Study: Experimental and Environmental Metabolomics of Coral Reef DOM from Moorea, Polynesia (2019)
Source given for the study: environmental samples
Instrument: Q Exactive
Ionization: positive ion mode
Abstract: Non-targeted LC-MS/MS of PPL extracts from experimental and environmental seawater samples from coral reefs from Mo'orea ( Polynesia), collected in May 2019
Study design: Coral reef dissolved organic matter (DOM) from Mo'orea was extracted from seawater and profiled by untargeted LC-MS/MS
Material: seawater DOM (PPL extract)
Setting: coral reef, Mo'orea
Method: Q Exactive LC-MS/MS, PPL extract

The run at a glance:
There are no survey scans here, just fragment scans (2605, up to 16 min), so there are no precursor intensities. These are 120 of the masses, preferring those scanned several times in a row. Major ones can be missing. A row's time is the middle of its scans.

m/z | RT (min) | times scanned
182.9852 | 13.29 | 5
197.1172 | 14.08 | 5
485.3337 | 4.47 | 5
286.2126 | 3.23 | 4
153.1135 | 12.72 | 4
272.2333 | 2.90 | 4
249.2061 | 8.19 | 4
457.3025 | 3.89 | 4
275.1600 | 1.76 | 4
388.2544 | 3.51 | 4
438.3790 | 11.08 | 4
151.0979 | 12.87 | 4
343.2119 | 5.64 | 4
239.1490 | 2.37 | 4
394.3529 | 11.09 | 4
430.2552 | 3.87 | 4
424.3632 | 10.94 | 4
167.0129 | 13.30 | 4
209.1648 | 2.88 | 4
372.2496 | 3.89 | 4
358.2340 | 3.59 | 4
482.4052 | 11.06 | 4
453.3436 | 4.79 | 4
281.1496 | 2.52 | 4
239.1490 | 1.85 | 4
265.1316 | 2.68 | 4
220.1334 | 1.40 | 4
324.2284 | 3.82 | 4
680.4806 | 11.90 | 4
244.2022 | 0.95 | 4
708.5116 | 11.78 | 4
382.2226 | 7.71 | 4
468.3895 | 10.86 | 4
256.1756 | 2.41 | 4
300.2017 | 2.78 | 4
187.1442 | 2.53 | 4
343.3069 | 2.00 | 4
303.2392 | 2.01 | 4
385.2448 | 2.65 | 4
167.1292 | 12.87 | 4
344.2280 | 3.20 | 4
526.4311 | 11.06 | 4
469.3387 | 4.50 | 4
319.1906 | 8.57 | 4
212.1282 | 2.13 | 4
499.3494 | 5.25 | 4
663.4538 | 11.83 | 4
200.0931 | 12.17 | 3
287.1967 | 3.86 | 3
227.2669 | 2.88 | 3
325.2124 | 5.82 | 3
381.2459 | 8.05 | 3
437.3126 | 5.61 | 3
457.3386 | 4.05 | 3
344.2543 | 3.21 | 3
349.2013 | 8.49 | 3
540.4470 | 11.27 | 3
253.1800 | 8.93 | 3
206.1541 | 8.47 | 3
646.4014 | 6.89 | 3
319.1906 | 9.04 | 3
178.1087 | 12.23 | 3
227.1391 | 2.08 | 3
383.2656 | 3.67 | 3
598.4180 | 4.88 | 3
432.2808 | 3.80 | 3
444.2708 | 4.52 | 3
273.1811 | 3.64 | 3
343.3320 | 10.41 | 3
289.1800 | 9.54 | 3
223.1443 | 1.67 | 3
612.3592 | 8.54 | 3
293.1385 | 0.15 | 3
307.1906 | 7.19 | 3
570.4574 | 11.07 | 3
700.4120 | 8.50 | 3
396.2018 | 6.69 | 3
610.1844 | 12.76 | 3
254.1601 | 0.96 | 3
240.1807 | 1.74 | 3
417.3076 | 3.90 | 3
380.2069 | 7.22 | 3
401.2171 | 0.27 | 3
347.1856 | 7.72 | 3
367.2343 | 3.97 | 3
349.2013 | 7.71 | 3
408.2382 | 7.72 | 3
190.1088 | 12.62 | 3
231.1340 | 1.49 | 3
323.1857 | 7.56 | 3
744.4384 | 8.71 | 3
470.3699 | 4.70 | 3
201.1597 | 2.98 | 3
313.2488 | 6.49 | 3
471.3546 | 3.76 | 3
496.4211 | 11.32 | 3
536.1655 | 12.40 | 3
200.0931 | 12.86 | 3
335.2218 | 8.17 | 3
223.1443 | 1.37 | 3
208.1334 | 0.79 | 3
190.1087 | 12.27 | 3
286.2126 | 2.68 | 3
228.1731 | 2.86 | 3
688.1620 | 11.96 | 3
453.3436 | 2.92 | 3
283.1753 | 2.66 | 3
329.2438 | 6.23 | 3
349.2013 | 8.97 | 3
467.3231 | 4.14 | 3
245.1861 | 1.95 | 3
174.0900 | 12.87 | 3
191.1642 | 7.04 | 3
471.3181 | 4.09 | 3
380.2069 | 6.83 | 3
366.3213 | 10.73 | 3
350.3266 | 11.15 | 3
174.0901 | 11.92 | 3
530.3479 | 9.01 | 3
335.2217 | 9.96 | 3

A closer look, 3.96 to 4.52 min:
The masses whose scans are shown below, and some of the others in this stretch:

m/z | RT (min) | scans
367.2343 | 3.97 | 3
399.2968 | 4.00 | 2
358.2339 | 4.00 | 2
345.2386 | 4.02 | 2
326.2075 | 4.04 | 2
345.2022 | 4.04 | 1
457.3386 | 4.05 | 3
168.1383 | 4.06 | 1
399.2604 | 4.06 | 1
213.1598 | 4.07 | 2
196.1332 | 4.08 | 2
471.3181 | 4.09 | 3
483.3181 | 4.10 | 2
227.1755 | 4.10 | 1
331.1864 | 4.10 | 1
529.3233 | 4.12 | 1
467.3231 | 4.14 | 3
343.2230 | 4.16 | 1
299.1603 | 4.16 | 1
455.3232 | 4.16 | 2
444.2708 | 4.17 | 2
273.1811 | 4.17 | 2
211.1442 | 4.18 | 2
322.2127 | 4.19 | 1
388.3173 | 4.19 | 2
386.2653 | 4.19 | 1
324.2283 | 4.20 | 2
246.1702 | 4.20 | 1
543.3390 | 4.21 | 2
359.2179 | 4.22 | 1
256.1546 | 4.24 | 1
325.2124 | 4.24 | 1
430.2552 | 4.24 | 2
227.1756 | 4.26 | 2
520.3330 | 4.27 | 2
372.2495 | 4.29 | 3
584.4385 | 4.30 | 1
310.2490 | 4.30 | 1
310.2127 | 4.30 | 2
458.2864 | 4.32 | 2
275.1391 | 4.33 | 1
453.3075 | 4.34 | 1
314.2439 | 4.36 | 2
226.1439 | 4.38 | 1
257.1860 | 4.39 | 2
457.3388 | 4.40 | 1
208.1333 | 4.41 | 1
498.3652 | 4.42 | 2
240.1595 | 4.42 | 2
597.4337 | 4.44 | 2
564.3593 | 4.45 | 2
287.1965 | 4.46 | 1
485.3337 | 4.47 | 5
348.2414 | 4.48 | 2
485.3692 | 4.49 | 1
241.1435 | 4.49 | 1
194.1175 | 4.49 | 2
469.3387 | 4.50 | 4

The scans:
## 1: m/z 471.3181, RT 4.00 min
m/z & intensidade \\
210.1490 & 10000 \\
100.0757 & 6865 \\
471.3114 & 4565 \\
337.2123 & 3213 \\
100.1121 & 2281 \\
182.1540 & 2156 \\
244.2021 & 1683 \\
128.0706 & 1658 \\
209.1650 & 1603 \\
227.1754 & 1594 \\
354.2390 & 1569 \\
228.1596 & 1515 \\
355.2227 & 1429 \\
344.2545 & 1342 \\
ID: C23H43N4O6+; most likely C23H42N4O6 as [M+H]+. No structure assigned.
Peak assignments: 355.2227 C18H31N2O5+ | 354.2390 C18H32N3O4+ | 344.2545 C17H34N3O4+ | 337.2123 C18H29N2O4+ | 244.2021 C12H26N3O2+ | 228.1596 C12H22NO3+ | 227.1754 C12H23N2O2+ | 210.1490 C12H20NO2+ | 209.1650 C12H21N2O+ | 182.1540 C11H20NO+ | 128.0706 C6H10NO2+ | 100.1121 C6H14N+ | 100.0757 C5H10NO+

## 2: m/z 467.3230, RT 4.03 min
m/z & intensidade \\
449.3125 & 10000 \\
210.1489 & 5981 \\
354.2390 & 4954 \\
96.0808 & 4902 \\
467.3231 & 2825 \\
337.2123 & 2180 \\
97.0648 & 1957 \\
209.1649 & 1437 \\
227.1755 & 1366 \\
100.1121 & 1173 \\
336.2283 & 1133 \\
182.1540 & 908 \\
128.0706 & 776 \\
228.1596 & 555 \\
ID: The ion is C24H43N4O5+. Likely class: Lactams.
Peak assignments: 467.3231 precursor | 449.3125 C24H41N4O4+ (loss of H2O) | 354.2390 C18H32N3O4+ | 337.2123 C18H29N2O4+ | 336.2283 C18H30N3O3+ | 228.1596 C12H22NO3+ | 227.1755 C12H23N2O2+ | 210.1489 C12H20NO2+ | 209.1649 C12H21N2O+ | 182.1540 C11H20NO+ | 128.0706 C6H10NO2+ | 100.1121 C6H14N+ | 97.0648 C6H9O+ | 96.0808 C6H10N+

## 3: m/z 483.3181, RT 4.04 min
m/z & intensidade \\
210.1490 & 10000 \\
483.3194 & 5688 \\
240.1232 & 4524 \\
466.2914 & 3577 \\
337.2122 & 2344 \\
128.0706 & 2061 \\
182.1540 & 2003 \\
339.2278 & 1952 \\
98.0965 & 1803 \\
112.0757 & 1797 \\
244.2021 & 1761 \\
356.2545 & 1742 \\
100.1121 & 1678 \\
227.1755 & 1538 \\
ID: C24H43N4O6+; most likely C24H42N4O6 as [M+H]+. No structure assigned.
Peak assignments: 483.3194 precursor | 466.2914 C24H40N3O6+ (loss of NH3) | 356.2545 C18H34N3O4+ | 339.2278 C18H31N2O4+ | 337.2122 C18H29N2O4+ | 244.2021 C12H26N3O2+ | 240.1232 C12H18NO4+ | 227.1755 C12H23N2O2+ | 210.1490 C12H20NO2+ | 182.1540 C11H20NO+ | 128.0706 C6H10NO2+ | 112.0757 C6H10NO+ | 100.1121 C6H14N+ | 98.0965 C6H12N+

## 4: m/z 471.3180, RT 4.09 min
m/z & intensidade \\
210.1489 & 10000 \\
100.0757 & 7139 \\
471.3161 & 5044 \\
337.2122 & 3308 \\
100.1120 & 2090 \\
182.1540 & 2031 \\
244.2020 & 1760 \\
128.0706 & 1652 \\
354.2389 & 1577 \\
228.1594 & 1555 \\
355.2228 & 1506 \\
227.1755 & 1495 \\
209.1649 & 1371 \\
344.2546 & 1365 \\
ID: C23H43N4O6+; most likely C23H42N4O6 as [M+H]+. No structure assigned.
Peak assignments: 471.3161 precursor | 355.2228 C18H31N2O5+ | 354.2389 C18H32N3O4+ | 344.2546 C17H34N3O4+ | 337.2122 C18H29N2O4+ | 244.2020 C12H26N3O2+ | 228.1594 C12H22NO3+ | 227.1755 C12H23N2O2+ | 210.1489 C12H20NO2+ | 209.1649 C12H21N2O+ | 182.1540 C11H20NO+ | 128.0706 C6H10NO2+ | 100.1120 C6H14N+ | 100.0757 C5H10NO+

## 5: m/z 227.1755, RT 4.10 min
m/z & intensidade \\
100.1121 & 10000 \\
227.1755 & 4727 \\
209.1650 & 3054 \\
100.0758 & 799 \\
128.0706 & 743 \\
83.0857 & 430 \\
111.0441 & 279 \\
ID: The ion is C12H23N2O2+. May be an in-source fragment.
Peak assignments: 227.1755 precursor | 209.1650 C12H21N2O+ (loss of H2O) | 128.0706 C6H10NO2+ (loss of C6H13N) | 100.1121 C6H14N+ | 100.0758 C5H10NO+ | 83.0857 C6H11+

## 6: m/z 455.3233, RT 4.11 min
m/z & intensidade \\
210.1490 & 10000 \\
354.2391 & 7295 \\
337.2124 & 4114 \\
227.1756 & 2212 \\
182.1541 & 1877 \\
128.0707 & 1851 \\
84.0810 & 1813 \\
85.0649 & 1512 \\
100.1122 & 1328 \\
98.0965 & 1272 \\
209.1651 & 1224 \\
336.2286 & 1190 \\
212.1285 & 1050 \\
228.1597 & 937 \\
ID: C23H43N4O5+; most likely C23H42N4O5 as [M+H]+. No structure assigned.
Peak assignments: 354.2391 C18H32N3O4+ | 337.2124 C18H29N2O4+ | 336.2286 C18H30N3O3+ | 228.1597 C12H22NO3+ | 227.1756 C12H23N2O2+ | 212.1285 C11H18NO3+ | 210.1490 C12H20NO2+ | 209.1651 C12H21N2O+ | 182.1541 C11H20NO+ | 128.0707 C6H10NO2+ | 100.1122 C6H14N+ | 98.0965 C6H12N+ | 85.0649 C5H9O+ | 84.0810 C5H10N+

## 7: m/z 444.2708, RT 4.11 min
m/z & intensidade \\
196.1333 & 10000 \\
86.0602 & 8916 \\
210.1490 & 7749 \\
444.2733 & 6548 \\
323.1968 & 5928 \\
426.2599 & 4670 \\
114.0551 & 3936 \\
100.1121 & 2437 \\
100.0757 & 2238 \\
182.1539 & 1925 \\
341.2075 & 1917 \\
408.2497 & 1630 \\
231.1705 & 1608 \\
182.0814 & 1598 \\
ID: Tentative composition C21H38N3O7+.
Peak assignments: 444.2733 precursor | 426.2599 C21H36N3O6+ (loss of H2O) | 408.2497 C21H34N3O5+ (loss of 2 H2O) | 341.2075 C17H29N2O5+ | 323.1968 C17H27N2O4+ | 231.1705 C11H23N2O3+ | 210.1490 C12H20NO2+ | 196.1333 C11H18NO2+ | 182.1539 C11H20NO+ | 182.0814 C9H12NO3+ | 114.0551 C5H8NO2+ | 100.1121 C6H14N+ | 100.0757 C5H10NO+ | 86.0602 C4H8NO+

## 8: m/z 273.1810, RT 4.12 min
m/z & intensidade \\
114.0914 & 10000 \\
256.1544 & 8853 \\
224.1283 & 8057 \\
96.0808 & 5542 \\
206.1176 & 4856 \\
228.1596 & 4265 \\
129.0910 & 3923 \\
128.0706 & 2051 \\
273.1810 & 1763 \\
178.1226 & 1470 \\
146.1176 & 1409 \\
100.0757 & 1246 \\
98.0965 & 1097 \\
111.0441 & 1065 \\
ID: C13H25N2O4+; most likely C13H24N2O4 as [M+H]+. No structure assigned. Likely class: Fatty Acyls.
Candidates for C13H24N2O4 [M+H]+, with the chance of each: COC(=O)CCCCCNC(=O)CCCCC(N)=O (in silico): 0.19 | something else: 0.81
Peak assignments: 273.1810 precursor | 256.1544 C13H22NO4+ (loss of NH3) | 228.1596 C12H22NO3+ (loss of CH3NO) | 224.1283 C12H18NO3+ | 206.1176 C12H16NO2+ | 178.1226 C11H16NO+ | 146.1176 C7H16NO2+ | 129.0910 C7H13O2+ | 128.0706 C6H10NO2+ | 114.0914 C6H12NO+ | 111.0441 C6H7O2+ | 100.0757 C5H10NO+ | 98.0965 C6H12N+ | 96.0808 C6H10N+

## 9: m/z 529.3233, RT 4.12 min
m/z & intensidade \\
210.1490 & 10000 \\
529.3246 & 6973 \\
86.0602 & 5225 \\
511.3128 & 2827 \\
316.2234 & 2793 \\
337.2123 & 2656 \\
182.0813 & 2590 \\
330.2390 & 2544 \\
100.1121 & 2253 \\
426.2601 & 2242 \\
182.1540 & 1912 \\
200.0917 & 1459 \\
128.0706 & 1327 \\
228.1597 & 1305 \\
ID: C25H45N4O8+; most likely C25H44N4O8 as [M+H]+. No structure assigned. Likely class: Carboxylic acids and derivatives.
Peak assignments: 529.3246 precursor | 511.3128 C25H43N4O7+ (loss of H2O) | 426.2601 C21H36N3O6+ | 337.2123 C18H29N2O4+ | 330.2390 C16H32N3O4+ | 316.2234 C15H30N3O4+ | 228.1597 C12H22NO3+ | 210.1490 C12H20NO2+ | 200.0917 C9H14NO4+ | 182.1540 C11H20NO+ | 182.0813 C9H12NO3+ | 128.0706 C6H10NO2+ | 100.1121 C6H14N+ | 86.0602 C4H8NO+

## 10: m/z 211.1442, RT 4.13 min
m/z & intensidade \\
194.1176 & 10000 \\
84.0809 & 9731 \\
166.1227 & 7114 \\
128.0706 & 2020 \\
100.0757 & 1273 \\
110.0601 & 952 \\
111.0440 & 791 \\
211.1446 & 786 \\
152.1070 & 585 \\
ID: C11H19N2O2+; most likely C11H18N2O2 as [M+H]+. No structure assigned.
Peak assignments: 211.1446 precursor | 194.1176 C11H16NO2+ (loss of NH3) | 166.1227 C10H16NO+ (loss of CH3NO) | 152.1070 C9H14NO+ (loss of C2H5NO) | 128.0706 C6H10NO2+ (loss of C5H9N) | 111.0440 C6H7O2+ | 110.0601 C6H8NO+ | 100.0757 C5H10NO+ | 84.0809 C5H10N+

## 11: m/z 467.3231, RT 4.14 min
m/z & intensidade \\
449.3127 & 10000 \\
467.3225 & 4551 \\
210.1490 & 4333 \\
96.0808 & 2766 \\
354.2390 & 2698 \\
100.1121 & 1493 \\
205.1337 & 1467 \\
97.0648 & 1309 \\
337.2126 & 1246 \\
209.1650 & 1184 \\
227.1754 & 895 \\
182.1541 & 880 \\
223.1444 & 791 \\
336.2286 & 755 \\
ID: C24H43N4O5+; most likely C24H42N4O5 as [M+H]+. No structure assigned.
Peak assignments: 467.3225 precursor | 449.3127 C24H41N4O4+ (loss of H2O) | 354.2390 C18H32N3O4+ | 337.2126 C18H29N2O4+ | 336.2286 C18H30N3O3+ | 227.1754 C12H23N2O2+ | 223.1444 C12H19N2O2+ | 210.1490 C12H20NO2+ | 209.1650 C12H21N2O+ | 205.1337 C12H17N2O+ | 182.1541 C11H20NO+ | 100.1121 C6H14N+ | 97.0648 C6H9O+ | 96.0808 C6H10N+

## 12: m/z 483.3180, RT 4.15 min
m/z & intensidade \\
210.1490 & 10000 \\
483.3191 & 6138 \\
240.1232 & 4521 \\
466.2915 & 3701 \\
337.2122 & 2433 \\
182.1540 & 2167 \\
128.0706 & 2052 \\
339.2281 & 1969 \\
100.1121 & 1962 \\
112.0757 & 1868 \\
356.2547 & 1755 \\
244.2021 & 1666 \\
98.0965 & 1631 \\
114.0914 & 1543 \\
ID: C24H43N4O6+; most likely C24H42N4O6 as [M+H]+. No structure assigned.
Peak assignments: 483.3191 precursor | 466.2915 C24H40N3O6+ (loss of NH3) | 356.2547 C18H34N3O4+ | 339.2281 C18H31N2O4+ | 337.2122 C18H29N2O4+ | 244.2021 C12H26N3O2+ | 240.1232 C12H18NO4+ | 210.1490 C12H20NO2+ | 182.1540 C11H20NO+ | 128.0706 C6H10NO2+ | 114.0914 C6H12NO+ | 112.0757 C6H10NO+ | 100.1121 C6H14N+ | 98.0965 C6H12N+

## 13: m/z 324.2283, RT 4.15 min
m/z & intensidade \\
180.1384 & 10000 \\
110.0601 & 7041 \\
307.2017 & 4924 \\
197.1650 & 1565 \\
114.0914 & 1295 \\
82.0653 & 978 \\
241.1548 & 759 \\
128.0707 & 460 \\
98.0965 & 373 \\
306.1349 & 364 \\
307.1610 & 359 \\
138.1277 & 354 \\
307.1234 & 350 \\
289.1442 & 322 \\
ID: The ion is C17H30N3O3+.
Peak assignments: 307.2017 C17H27N2O3+ (loss of NH3) | 241.1548 C12H21N2O3+ (loss of C5H9N) | 197.1650 C11H21N2O+ | 180.1384 C11H18NO+ | 128.0707 C6H10NO2+ | 114.0914 C6H12NO+ | 110.0601 C6H8NO+ | 82.0653 C5H8N+

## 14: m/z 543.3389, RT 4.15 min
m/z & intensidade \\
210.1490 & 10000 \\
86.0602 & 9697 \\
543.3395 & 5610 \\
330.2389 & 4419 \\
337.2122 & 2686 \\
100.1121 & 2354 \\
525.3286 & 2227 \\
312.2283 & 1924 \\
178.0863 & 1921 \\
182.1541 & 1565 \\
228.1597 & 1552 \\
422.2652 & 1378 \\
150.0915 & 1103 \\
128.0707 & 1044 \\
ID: C26H47N4O8+; most likely C26H46N4O8 as [M+H]+. No structure assigned. Likely class: Carboxylic acids and derivatives.
Peak assignments: 543.3395 precursor | 525.3286 C26H45N4O7+ (loss of H2O) | 422.2652 C22H36N3O5+ | 337.2122 C18H29N2O4+ | 330.2389 C16H32N3O4+ | 312.2283 C16H30N3O3+ | 228.1597 C12H22NO3+ | 210.1490 C12H20NO2+ | 182.1541 C11H20NO+ | 178.0863 C10H12NO2+ | 150.0915 C9H12NO+ | 128.0707 C6H10NO2+ | 100.1121 C6H14N+ | 86.0602 C4H8NO+

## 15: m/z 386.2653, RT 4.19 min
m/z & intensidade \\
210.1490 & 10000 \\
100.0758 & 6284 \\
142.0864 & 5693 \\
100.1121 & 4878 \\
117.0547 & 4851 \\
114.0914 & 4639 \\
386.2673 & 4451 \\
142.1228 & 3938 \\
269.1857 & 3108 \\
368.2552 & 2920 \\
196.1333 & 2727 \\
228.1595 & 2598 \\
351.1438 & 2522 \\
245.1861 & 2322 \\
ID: C19H36N3O5+; most likely C19H35N3O5 as [M+H]+. No structure assigned.
Peak assignments: 386.2673 precursor | 368.2552 C19H34N3O4+ (loss of H2O) | 269.1857 C14H25N2O3+ | 245.1861 C12H25N2O3+ | 228.1595 C12H22NO3+ | 210.1490 C12H20NO2+ | 196.1333 C11H18NO2+ | 142.1228 C8H16NO+ | 142.0864 C7H12NO2+ | 117.0547 C5H9O3+ | 114.0914 C6H12NO+ | 100.1121 C6H14N+ | 100.0758 C5H10NO+

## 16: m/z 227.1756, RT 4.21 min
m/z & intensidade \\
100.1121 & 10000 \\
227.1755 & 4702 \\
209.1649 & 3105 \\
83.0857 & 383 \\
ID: The ion is C12H23N2O2+.
Peak assignments: 227.1755 precursor | 209.1649 C12H21N2O+ (loss of H2O) | 100.1121 C6H14N+

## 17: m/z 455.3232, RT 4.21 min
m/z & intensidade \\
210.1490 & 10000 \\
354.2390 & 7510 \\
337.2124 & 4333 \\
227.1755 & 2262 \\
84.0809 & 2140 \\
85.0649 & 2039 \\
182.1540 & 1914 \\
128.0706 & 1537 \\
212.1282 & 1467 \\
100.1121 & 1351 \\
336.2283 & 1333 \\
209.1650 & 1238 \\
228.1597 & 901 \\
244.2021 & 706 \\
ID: C23H43N4O5+; most likely C23H42N4O5 as [M+H]+. No structure assigned.
Peak assignments: 354.2390 C18H32N3O4+ | 337.2124 C18H29N2O4+ | 336.2283 C18H30N3O3+ | 244.2021 C12H26N3O2+ | 228.1597 C12H22NO3+ | 227.1755 C12H23N2O2+ | 212.1282 C11H18NO3+ | 210.1490 C12H20NO2+ | 209.1650 C12H21N2O+ | 182.1540 C11H20NO+ | 128.0706 C6H10NO2+ | 100.1121 C6H14N+ | 85.0649 C5H9O+ | 84.0809 C5H10N+

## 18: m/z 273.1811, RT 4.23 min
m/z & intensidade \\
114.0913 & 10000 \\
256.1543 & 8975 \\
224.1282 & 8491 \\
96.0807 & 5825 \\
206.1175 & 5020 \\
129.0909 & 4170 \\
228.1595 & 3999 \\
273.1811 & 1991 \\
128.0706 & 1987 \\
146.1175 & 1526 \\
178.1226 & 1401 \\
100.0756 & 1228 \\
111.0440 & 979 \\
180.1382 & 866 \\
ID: C13H25N2O4+; most likely C13H24N2O4 as [M+H]+. No structure assigned.
Candidates for C13H24N2O4 [M+H]+, with the chance of each: COC(=O)CCCCCNC(=O)CCCCC(N)=O (in silico): 0.19 | something else: 0.81
Peak assignments: 273.1811 precursor | 256.1543 C13H22NO4+ (loss of NH3) | 228.1595 C12H22NO3+ (loss of CH3NO) | 224.1282 C12H18NO3+ | 206.1175 C12H16NO2+ | 180.1382 C11H18NO+ (loss of C2H7NO3) | 178.1226 C11H16NO+ | 146.1175 C7H16NO2+ | 129.0909 C7H13O2+ | 128.0706 C6H10NO2+ | 114.0913 C6H12NO+ | 111.0440 C6H7O2+ | 100.0756 C5H10NO+ | 96.0807 C6H10N+

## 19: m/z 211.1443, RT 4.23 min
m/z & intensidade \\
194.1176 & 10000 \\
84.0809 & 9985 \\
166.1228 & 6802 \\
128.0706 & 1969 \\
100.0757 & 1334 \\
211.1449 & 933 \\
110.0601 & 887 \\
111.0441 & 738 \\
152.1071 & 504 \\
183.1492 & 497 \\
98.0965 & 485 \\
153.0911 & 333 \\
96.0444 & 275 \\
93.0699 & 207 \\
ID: The ion is C11H19N2O2+.
Peak assignments: 211.1449 precursor | 194.1176 C11H16NO2+ (loss of NH3) | 183.1492 C10H19N2O+ (loss of CO) | 166.1228 C10H16NO+ (loss of CH3NO) | 152.1071 C9H14NO+ (loss of C2H5NO) | 128.0706 C6H10NO2+ (loss of C5H9N) | 111.0441 C6H7O2+ | 110.0601 C6H8NO+ | 100.0757 C5H10NO+ | 98.0965 C6H12N+ | 84.0809 C5H10N+

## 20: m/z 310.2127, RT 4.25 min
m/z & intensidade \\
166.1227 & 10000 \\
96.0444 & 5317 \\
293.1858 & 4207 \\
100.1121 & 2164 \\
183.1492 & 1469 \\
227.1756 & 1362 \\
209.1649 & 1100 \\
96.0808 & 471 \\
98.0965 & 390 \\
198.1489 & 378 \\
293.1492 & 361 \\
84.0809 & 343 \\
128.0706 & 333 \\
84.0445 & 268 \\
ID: The ion is C16H28N3O3+.
Peak assignments: 293.1858 C16H25N2O3+ (loss of NH3) | 227.1756 C12H23N2O2+ (loss of C4H5NO) | 209.1649 C12H21N2O+ | 183.1492 C10H19N2O+ | 166.1227 C10H16NO+ | 100.1121 C6H14N+ | 96.0808 C6H10N+ | 96.0444 C5H6NO+

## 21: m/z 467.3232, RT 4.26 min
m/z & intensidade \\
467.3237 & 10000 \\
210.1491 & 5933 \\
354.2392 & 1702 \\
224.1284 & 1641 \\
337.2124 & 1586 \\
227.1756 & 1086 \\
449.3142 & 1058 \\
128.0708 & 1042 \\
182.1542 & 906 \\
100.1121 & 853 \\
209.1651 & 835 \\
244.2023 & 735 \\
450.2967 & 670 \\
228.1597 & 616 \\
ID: The ion is C24H43N4O5+.
Peak assignments: 467.3237 precursor | 450.2967 C24H40N3O5+ (loss of NH3) | 354.2392 C18H32N3O4+ | 337.2124 C18H29N2O4+ | 244.2023 C12H26N3O2+ | 228.1597 C12H22NO3+ | 227.1756 C12H23N2O2+ | 224.1284 C12H18NO3+ | 210.1491 C12H20NO2+ | 209.1651 C12H21N2O+ | 182.1542 C11H20NO+ | 128.0708 C6H10NO2+ | 100.1121 C6H14N+

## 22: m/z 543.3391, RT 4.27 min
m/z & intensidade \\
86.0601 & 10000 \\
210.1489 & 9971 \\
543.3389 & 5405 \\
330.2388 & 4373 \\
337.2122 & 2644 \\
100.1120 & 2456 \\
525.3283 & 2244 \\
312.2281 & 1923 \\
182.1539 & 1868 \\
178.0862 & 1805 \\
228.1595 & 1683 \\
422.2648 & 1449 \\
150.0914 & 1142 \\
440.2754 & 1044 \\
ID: C26H47N4O8+; most likely C26H46N4O8 as [M+H]+. No structure assigned. Likely class: Carboxylic acids and derivatives.
Peak assignments: 543.3389 precursor | 525.3283 C26H45N4O7+ (loss of H2O) | 440.2754 C22H38N3O6+ | 422.2648 C22H36N3O5+ | 337.2122 C18H29N2O4+ | 330.2388 C16H32N3O4+ | 312.2281 C16H30N3O3+ | 228.1595 C12H22NO3+ | 210.1489 C12H20NO2+ | 182.1539 C11H20NO+ | 178.0862 C10H12NO2+ | 150.0914 C9H12NO+ | 100.1120 C6H14N+ | 86.0601 C4H8NO+

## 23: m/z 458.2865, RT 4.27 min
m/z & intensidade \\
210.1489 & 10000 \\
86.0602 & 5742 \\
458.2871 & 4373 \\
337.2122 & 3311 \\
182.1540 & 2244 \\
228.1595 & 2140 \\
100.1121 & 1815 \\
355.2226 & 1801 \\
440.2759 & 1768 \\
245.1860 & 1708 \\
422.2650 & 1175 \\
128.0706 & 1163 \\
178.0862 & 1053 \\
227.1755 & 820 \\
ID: C22H40N3O7+; most likely C22H39N3O7 as [M+H]+. No structure assigned.
Peak assignments: 458.2871 precursor | 440.2759 C22H38N3O6+ (loss of H2O) | 422.2650 C22H36N3O5+ (loss of 2 H2O) | 355.2226 C18H31N2O5+ | 337.2122 C18H29N2O4+ | 245.1860 C12H25N2O3+ | 228.1595 C12H22NO3+ | 227.1755 C12H23N2O2+ | 210.1489 C12H20NO2+ | 182.1540 C11H20NO+ | 178.0862 C10H12NO2+ | 128.0706 C6H10NO2+ | 100.1121 C6H14N+ | 86.0602 C4H8NO+

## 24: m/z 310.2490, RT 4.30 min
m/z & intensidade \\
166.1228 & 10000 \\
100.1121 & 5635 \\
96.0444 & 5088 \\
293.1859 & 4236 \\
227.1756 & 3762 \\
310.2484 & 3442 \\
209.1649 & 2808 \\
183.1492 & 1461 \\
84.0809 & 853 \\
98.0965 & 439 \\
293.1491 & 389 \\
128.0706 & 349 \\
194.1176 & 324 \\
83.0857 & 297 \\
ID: Tentative composition C17H32N3O2+.
Peak assignments: 310.2484 precursor | 227.1756 C12H23N2O2+ (loss of C5H9N) | 209.1649 C12H21N2O+ | 183.1492 C10H19N2O+ | 166.1228 C10H16NO+ | 100.1121 C6H14N+ | 98.0965 C6H12N+ | 96.0444 C5H6NO+ | 84.0809 C5H10N+

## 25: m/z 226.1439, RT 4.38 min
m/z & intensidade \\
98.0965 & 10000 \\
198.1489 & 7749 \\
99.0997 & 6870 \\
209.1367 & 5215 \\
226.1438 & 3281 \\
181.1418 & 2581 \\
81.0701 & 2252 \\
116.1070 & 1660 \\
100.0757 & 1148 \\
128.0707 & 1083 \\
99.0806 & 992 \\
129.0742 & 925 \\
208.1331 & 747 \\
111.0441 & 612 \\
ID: The ion is C12H20NO3+.
Peak assignments: 226.1438 precursor | 208.1331 C12H18NO2+ (loss of H2O) | 198.1489 C11H20NO2+ (loss of CO) | 128.0707 C6H10NO2+ (loss of C6H10O) | 116.1070 C6H14NO+ | 111.0441 C6H7O2+ | 100.0757 C5H10NO+ | 99.0806 C6H11O+ | 98.0965 C6H12N+ | 81.0701 C6H9+

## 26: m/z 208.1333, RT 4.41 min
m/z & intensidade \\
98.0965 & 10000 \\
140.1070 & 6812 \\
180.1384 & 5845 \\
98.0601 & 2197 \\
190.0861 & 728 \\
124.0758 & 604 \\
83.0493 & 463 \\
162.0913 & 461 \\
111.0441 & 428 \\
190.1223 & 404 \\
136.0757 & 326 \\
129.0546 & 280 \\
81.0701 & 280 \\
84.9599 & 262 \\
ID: The ion is C12H18NO2+. May be an in-source fragment.
Peak assignments: 190.1223 C12H16NO+ (loss of H2O) | 180.1384 C11H18NO+ (loss of CO) | 162.0913 C10H12NO+ (loss of C2H6O) | 140.1070 C8H14NO+ (loss of C4H4O) | 124.0758 C7H10NO+ (loss of C5H8O) | 111.0441 C6H7O2+ (loss of C6H11N) | 98.0965 C6H12N+ | 98.0601 C5H8NO+ | 83.0493 C5H7O+

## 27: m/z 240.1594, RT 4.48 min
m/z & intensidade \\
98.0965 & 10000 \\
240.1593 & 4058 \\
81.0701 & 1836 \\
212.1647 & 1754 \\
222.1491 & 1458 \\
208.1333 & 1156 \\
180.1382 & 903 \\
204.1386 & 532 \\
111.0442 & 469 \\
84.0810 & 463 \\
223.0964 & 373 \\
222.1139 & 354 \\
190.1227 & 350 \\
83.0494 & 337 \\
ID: The ion is C13H22NO3+.
Peak assignments: 240.1593 precursor | 222.1491 C13H20NO2+ (loss of H2O) | 212.1647 C12H22NO2+ (loss of CO) | 208.1333 C12H18NO2+ (loss of CH4O) | 204.1386 C13H18NO+ (loss of 2 H2O) | 180.1382 C11H18NO+ (loss of C2H4O2) | 111.0442 C6H7O2+ | 98.0965 C6H12N+ | 84.0810 C5H10N+ | 81.0701 C6H9+

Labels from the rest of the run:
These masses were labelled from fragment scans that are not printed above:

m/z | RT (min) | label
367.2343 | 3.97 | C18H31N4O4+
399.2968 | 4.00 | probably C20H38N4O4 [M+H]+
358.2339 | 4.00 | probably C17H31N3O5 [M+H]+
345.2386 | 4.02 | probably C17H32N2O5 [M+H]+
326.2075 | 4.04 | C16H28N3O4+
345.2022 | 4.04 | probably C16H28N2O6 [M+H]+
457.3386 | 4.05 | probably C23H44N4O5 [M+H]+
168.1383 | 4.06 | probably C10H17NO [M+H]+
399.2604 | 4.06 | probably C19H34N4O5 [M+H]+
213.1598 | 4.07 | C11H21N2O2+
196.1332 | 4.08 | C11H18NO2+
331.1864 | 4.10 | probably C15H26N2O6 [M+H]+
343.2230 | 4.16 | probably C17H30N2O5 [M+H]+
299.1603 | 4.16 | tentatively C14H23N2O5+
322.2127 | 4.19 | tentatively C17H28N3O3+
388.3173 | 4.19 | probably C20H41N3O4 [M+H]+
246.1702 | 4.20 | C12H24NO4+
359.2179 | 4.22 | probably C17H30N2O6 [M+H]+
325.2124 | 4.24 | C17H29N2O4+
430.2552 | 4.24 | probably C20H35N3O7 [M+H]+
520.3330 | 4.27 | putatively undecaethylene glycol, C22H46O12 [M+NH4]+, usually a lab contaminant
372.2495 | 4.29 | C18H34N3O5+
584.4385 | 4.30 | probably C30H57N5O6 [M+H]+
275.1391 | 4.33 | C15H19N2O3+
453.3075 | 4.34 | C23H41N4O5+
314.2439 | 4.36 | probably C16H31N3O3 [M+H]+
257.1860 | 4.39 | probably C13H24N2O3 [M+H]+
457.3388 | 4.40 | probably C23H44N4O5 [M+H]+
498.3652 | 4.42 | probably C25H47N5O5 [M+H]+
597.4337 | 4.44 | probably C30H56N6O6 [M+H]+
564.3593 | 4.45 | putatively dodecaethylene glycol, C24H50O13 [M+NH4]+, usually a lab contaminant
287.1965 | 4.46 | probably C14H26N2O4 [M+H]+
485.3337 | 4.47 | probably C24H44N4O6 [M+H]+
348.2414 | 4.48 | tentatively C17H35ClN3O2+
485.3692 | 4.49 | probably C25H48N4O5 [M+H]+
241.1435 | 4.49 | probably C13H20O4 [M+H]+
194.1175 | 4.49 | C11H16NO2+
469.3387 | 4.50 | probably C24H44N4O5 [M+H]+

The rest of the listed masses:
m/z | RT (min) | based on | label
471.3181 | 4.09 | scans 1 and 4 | probably C23H42N4O6 [M+H]+
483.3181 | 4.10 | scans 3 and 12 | probably C24H42N4O6 [M+H]+
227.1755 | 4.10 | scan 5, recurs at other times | C12H23N2O2+ (perhaps background, or a peak's tail)
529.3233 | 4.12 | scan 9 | probably C25H44N4O8 [M+H]+
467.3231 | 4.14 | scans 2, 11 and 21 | probably C24H42N4O5 [M+H]+
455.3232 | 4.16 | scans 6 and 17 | probably C23H42N4O5 [M+H]+
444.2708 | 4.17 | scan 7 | tentatively C21H38N3O7+
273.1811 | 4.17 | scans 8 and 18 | probably C13H24N2O4 [M+H]+
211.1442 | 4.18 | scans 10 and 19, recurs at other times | probably C11H18N2O2 [M+H]+ (perhaps background, or a peak's tail)
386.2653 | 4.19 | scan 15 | probably C19H35N3O5 [M+H]+
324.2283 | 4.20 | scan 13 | C17H30N3O3+
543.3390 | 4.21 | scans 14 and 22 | probably C26H46N4O8 [M+H]+
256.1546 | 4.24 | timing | probably [M+H-NH3]+ of the molecule that gives 273.1811 (C13H24N2O4)
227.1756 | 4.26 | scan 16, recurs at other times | C12H23N2O2+ (perhaps background, or a peak's tail)
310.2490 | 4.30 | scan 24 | tentatively C17H32N3O2+
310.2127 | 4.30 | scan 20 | C16H28N3O3+
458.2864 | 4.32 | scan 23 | probably C22H39N3O7 [M+H]+
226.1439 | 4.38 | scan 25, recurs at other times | C12H20NO3+ (perhaps background, or a peak's tail)
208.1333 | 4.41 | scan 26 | C12H18NO2+
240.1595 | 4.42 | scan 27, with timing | probably [M+H-NH3]+ of the molecule that gives 257.1860 (C13H24N2O3)

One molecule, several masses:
- At 4.17 min, 2 masses probably come from one molecule, C13H24N2O4: 273.1811 [M+H]+ and 256.1546 [M+H-NH3]+.
- At 4.39 min, 2 masses probably come from one molecule, C13H24N2O3: 257.1860 [M+H]+ and 240.1595 [M+H-NH3]+.